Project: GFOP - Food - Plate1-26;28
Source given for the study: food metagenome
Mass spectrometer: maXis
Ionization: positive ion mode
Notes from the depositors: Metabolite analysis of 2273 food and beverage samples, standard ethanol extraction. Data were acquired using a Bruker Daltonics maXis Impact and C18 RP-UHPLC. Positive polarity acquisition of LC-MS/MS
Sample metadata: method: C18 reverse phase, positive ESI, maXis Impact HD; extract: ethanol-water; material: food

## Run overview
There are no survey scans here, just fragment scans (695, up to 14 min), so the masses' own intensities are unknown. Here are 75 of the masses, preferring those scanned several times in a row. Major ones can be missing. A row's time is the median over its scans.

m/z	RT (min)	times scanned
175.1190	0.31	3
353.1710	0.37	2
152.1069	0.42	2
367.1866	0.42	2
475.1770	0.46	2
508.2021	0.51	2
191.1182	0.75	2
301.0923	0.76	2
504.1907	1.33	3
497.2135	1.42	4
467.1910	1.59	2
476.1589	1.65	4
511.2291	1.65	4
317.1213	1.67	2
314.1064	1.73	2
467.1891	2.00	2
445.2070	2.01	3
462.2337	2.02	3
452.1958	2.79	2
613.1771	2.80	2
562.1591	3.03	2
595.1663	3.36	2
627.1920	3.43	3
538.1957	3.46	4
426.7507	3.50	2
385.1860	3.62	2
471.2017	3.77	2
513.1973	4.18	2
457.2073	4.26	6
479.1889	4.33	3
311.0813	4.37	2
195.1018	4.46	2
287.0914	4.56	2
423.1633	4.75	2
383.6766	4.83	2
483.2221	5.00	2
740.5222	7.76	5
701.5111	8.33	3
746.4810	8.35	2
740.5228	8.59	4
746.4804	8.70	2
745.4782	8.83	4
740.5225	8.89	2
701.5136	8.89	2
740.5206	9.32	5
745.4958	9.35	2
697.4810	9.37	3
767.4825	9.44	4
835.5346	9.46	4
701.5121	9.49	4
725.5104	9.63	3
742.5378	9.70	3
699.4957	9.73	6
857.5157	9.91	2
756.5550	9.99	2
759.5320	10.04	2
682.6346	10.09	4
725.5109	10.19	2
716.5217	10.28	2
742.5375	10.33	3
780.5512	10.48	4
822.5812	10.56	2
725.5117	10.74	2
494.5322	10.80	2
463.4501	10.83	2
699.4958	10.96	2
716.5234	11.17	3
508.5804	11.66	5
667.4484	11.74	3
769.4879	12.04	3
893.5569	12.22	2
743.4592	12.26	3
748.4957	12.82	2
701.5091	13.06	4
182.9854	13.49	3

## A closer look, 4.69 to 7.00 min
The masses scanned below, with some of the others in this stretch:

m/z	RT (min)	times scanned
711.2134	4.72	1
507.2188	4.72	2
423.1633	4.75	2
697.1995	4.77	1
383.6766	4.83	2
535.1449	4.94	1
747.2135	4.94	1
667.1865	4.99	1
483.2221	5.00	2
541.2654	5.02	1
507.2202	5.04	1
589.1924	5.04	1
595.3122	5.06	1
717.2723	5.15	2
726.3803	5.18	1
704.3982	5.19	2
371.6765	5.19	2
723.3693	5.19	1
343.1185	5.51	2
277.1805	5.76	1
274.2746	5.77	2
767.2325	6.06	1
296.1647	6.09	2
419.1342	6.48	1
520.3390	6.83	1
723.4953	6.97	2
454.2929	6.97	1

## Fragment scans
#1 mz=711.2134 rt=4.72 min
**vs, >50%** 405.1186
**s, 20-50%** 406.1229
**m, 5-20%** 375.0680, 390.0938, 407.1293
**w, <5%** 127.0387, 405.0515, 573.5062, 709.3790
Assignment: C32H39O18+; most likely C32H38O18 as [M+H]+. No structure assigned. (p = 0.84).
Fragment ions:
405.1186 = C20H21O9+
390.0938 = C19H18O9+•

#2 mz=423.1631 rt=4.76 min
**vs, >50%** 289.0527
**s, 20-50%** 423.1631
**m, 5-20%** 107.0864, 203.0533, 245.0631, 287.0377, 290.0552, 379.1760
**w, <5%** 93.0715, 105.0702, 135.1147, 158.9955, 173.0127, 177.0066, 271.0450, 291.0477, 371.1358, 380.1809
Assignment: C19H28NaO9+; most likely C19H28O9 as [M+Na]+. No structure assigned. (p = 0.95). Likely class: Prenol lipids.
Fragment ions:
423.1631 = C19H28NaO9+ precursor
289.0527 = C9H14NaO9+
287.0377 = C9H12NaO9+
245.0631 = C8H14NaO7+
203.0533 = C6H12NaO6+
107.0864 = C8H11+

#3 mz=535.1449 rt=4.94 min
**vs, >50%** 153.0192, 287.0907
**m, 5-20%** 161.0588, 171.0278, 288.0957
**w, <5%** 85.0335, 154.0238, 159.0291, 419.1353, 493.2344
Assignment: Formula C19H19FN10O8 ([M+H]+), rings plus double bonds: 15. No structure assigned.
Fragment ions:
153.0192 = C4H6FO5+

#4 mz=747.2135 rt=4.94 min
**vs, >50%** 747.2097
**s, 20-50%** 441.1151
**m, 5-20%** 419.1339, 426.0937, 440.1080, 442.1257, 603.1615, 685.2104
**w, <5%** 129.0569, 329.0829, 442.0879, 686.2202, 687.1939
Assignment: Tentatively Natsudaidain 3-(4-O-3-hydroxy-3-methylglutaroylglucoside), COc1ccc(-c2oc3c(OC)c(OC)c(OC)c(OC)c3c(=O)c2OC2OC(CO)C(OC(=O)CC(C)(O)CC(=O)O)C(O)C2O)cc1OC or a related isomer (C33H40O18, [M+Na]+). (p = 0.51). Likely class: Flavonoids.
Ranked candidates for C33H40O18 [M+Na]+:
31% Natsudaidain 3-(4-O-3-hydroxy-3-methylglutaroylglucoside), COc1ccc(-c2oc3c(OC)c(OC)c(OC)c(OC)c3c(=O)c2OC2OC(CO)C(OC(=O)CC(C)(O)CC(=O)O)C(O)C2O)cc1OC
27% COc1ccc(-c2oc3c(OC)c(OC)c(OC)c(OC)c3c(=O)c2OC2OC(COC(=O)CC(C)(O)CC(=O)O)C(O)C(O)C2O)cc1OC
42% something else
Fragment ions:
747.2097 = C33H40NaO18+ precursor
687.1939 = C33H35O16+
685.2104 = C32H38NaO15+ (CH2O3 lost)
442.1257 = C23H22O9+•
441.1151 = C21H22NaO9+
440.1080 = C21H21NaO9+•
426.0937 = C22H18O9+•
419.1339 = C21H23O9+

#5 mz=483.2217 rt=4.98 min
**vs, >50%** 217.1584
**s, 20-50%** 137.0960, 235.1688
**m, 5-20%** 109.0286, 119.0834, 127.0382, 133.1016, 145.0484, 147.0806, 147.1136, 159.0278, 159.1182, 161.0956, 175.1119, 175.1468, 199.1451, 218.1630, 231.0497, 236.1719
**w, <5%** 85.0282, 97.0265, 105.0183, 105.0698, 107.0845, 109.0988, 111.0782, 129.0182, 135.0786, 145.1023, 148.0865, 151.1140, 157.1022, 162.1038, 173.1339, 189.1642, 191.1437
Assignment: The ion is C24H35O10+. (p = 0.99).
Fragment ions:
235.1688 = C15H23O2+
231.0497 = C9H11O7+
217.1584 = C15H21O+
189.1642 = C14H21+
175.1119 = C12H15O+
161.0956 = C11H13O+
159.0278 = C6H7O5+
147.0806 = C10H11O+
137.0960 = C9H13O+
133.1016 = C10H13+
127.0382 = C6H7O3+
109.0286 = C6H5O2+
107.0845 = C8H11+

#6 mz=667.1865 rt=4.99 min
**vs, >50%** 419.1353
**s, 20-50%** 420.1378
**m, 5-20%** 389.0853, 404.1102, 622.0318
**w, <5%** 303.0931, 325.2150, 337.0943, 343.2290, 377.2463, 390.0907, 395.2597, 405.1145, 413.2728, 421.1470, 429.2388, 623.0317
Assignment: C30H35O17+; most likely C30H34O17 as [M+H]+. No structure assigned.

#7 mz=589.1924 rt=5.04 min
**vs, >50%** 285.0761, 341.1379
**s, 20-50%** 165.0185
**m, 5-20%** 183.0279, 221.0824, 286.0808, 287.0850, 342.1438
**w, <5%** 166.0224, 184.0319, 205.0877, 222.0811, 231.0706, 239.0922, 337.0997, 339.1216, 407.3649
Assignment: C29H33O13+; most likely C29H32O13 as [M+H]+. No structure assigned. (p = 0.87).
Fragment ions:
341.1379 = C20H21O5+
285.0761 = C16H13O5+
239.0922 = C12H15O5+
183.0279 = C8H7O5+
165.0185 = C8H5O4+

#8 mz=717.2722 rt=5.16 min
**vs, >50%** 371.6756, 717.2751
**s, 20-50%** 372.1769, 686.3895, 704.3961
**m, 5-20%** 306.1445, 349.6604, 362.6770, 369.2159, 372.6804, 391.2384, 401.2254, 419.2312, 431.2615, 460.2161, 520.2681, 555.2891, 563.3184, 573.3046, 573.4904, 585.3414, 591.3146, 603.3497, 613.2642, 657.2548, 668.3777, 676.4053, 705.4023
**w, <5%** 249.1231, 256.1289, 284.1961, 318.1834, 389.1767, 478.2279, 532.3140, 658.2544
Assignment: Ion formula probably C34H46NaO15+. This scan alone may not settle the call. Much of the strong signal is not assigned to this ion.

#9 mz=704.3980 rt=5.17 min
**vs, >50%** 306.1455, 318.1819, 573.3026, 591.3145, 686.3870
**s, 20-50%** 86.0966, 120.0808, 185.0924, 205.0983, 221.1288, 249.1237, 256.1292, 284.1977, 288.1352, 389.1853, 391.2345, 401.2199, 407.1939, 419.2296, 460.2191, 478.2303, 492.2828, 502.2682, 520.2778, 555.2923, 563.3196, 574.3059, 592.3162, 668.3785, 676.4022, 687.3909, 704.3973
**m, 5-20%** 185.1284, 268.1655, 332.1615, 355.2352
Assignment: C34H54N7O9+; most likely C34H53N7O9 as [M+H]+. No structure assigned. (p = 0.99). Likely class: Carboxylic acids and derivatives.
Fragment ions:
704.3973 = C34H54N7O9+ precursor
686.3870 = C34H52N7O8+ (H2O lost)
676.4022 = C33H54N7O8+ (CO lost)
668.3785 = C34H50N7O7+ (2 H2O lost)
591.3145 = C28H43N6O8+
573.3026 = C28H41N6O7+
555.2923 = C28H39N6O6+
502.2682 = C27H38N2O7+•
478.2303 = C22H32N5O7+
460.2191 = C22H30N5O6+
419.2296 = C21H31N4O5+
401.2199 = C23H31NO5+•
391.2345 = C20H31N4O4+
355.2352 = C19H33NO5+•
332.1615 = C18H18N7+
318.1819 = C17H24N3O3+
288.1352 = C17H20O4+•
268.1655 = C13H22N3O3+
256.1292 = C11H18N3O4+
249.1237 = C13H17N2O3+
221.1288 = C12H17N2O2+
185.1284 = C9H17N2O2+
185.0924 = C8H13N2O3+
120.0808 = C8H10N+
86.0966 = C5H12N+

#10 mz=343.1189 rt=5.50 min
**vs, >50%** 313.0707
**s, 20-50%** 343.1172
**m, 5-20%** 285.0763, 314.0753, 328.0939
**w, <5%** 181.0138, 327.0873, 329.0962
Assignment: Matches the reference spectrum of 6-Demethoxytangeretin. Formula C19H18O6, ion [M+H]+, structure COc1ccc(-c2cc(=O)c3c(OC)cc(OC)c(OC)c3o2)cc1. No standard was run, so an isomer is possible.
Fragment ions:
343.1172 = C19H19O6+ precursor
327.0873 = C18H15O6+ (CH4 lost)
313.0707 = C17H13O6+ (C2H6 lost)
285.0763 = C16H13O5+ (C3H6O lost)
181.0138 = C8H5O5+

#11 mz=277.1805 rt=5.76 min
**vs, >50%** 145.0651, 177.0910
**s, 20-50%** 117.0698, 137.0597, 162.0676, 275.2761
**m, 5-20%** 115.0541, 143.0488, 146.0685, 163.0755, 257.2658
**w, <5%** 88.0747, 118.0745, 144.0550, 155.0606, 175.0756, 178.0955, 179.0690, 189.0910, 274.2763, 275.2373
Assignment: The ion is C17H25O3+. (p = 1.00). Likely class: Phenols.
Fragment ions:
189.0910 = C12H13O2+ (C5H12O lost)
177.0910 = C11H13O2+
175.0756 = C11H11O2+
163.0755 = C10H11O2+
162.0676 = C10H10O2+•
145.0651 = C10H9O+
143.0488 = C10H7O+
137.0597 = C8H9O2+
117.0698 = C9H9+
115.0541 = C9H7+

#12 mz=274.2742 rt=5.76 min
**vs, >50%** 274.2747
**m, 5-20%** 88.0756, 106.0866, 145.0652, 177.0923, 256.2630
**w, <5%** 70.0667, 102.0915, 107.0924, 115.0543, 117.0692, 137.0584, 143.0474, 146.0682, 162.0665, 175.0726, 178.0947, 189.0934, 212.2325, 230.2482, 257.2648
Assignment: The ion is C16H36NO2+. (p = 1.00).
Fragment ions:
274.2747 = C16H36NO2+ precursor
256.2630 = C16H34NO+ (H2O lost)
230.2482 = C14H32NO+ (C2H4O lost)

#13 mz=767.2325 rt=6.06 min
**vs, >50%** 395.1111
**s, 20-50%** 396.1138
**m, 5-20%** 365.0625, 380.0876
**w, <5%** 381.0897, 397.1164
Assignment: The ion is C40H40NaO14+. (p = 1.00). Likely class: Flavonoids.
Fragment ions:
365.0625 = C18H14NaO7+

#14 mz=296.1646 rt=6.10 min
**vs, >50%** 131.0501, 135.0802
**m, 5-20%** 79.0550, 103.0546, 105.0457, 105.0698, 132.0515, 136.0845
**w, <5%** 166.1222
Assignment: The ion is C19H22NO2+. (p = 1.00). Likely class: Cinnamic acids and derivatives.
Fragment ions:
166.1222 = C10H16NO+
135.0802 = C9H11O+
131.0501 = C9H7O+
105.0698 = C8H9+
103.0546 = C8H7+
79.0550 = C6H7+

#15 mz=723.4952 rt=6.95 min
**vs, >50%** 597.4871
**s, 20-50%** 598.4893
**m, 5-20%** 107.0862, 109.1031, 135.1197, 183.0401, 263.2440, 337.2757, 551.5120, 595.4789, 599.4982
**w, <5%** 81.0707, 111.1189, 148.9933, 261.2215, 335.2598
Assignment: Ion formula probably C41H72O8P+. This spectrum alone may not be enough to confirm it. (p = 0.59).
Ranked candidates for C41H71O8P [M+H]+:
17% CCC=CCC=CCC=CCCCCCCCC(=O)OC(COC(=O)CCCCCCCC=CCC=CCCCCC)COP(=O)(O)OCC
83% something else
Fragment ions:
261.2215 = C18H29O+
107.0862 = C8H11+
81.0707 = C6H9+

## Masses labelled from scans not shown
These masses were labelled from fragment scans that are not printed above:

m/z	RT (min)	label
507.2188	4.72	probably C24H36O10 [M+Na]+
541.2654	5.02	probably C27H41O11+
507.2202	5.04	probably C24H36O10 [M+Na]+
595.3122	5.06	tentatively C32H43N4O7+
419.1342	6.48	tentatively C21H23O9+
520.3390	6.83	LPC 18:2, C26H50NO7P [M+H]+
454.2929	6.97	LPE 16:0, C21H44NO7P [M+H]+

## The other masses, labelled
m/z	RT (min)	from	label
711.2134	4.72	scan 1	probably C32H38O18 [M+H]+
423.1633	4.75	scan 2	probably C19H28O9 [M+Na]+
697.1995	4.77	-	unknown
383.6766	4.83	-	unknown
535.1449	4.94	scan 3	probably C19H19FN10O8 [M+H]+
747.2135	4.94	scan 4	tentatively Natsudaidain 3-(4-O-3-hydroxy-3-methylglutaroylglucoside) or an isomer, C33H40O18 [M+Na]+
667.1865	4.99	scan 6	probably C30H34O17 [M+H]+
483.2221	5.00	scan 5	C24H35O10+
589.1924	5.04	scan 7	probably C29H32O13 [M+H]+
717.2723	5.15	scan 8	tentatively C34H46NaO15+ (the spectrum may be mixed)
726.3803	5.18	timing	probably [M+Na]+ of the molecule that gives 704.3982 (C34H53N7O9)
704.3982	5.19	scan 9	probably C34H53N7O9 [M+H]+
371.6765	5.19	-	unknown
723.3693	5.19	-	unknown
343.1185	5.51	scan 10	putatively 6-Demethoxytangeretin, C19H18O6 [M+H]+
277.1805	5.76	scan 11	C17H25O3+
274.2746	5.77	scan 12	C16H36NO2+
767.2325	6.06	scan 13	C40H40NaO14+
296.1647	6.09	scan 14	C19H22NO2+
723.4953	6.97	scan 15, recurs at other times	tentatively C41H72O8P+ (perhaps background, or a peak's tail)

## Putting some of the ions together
- At 5.19 min, 2 masses probably come from one molecule, C34H53N7O9: 704.3982 [M+H]+ and 726.3803 [M+Na]+.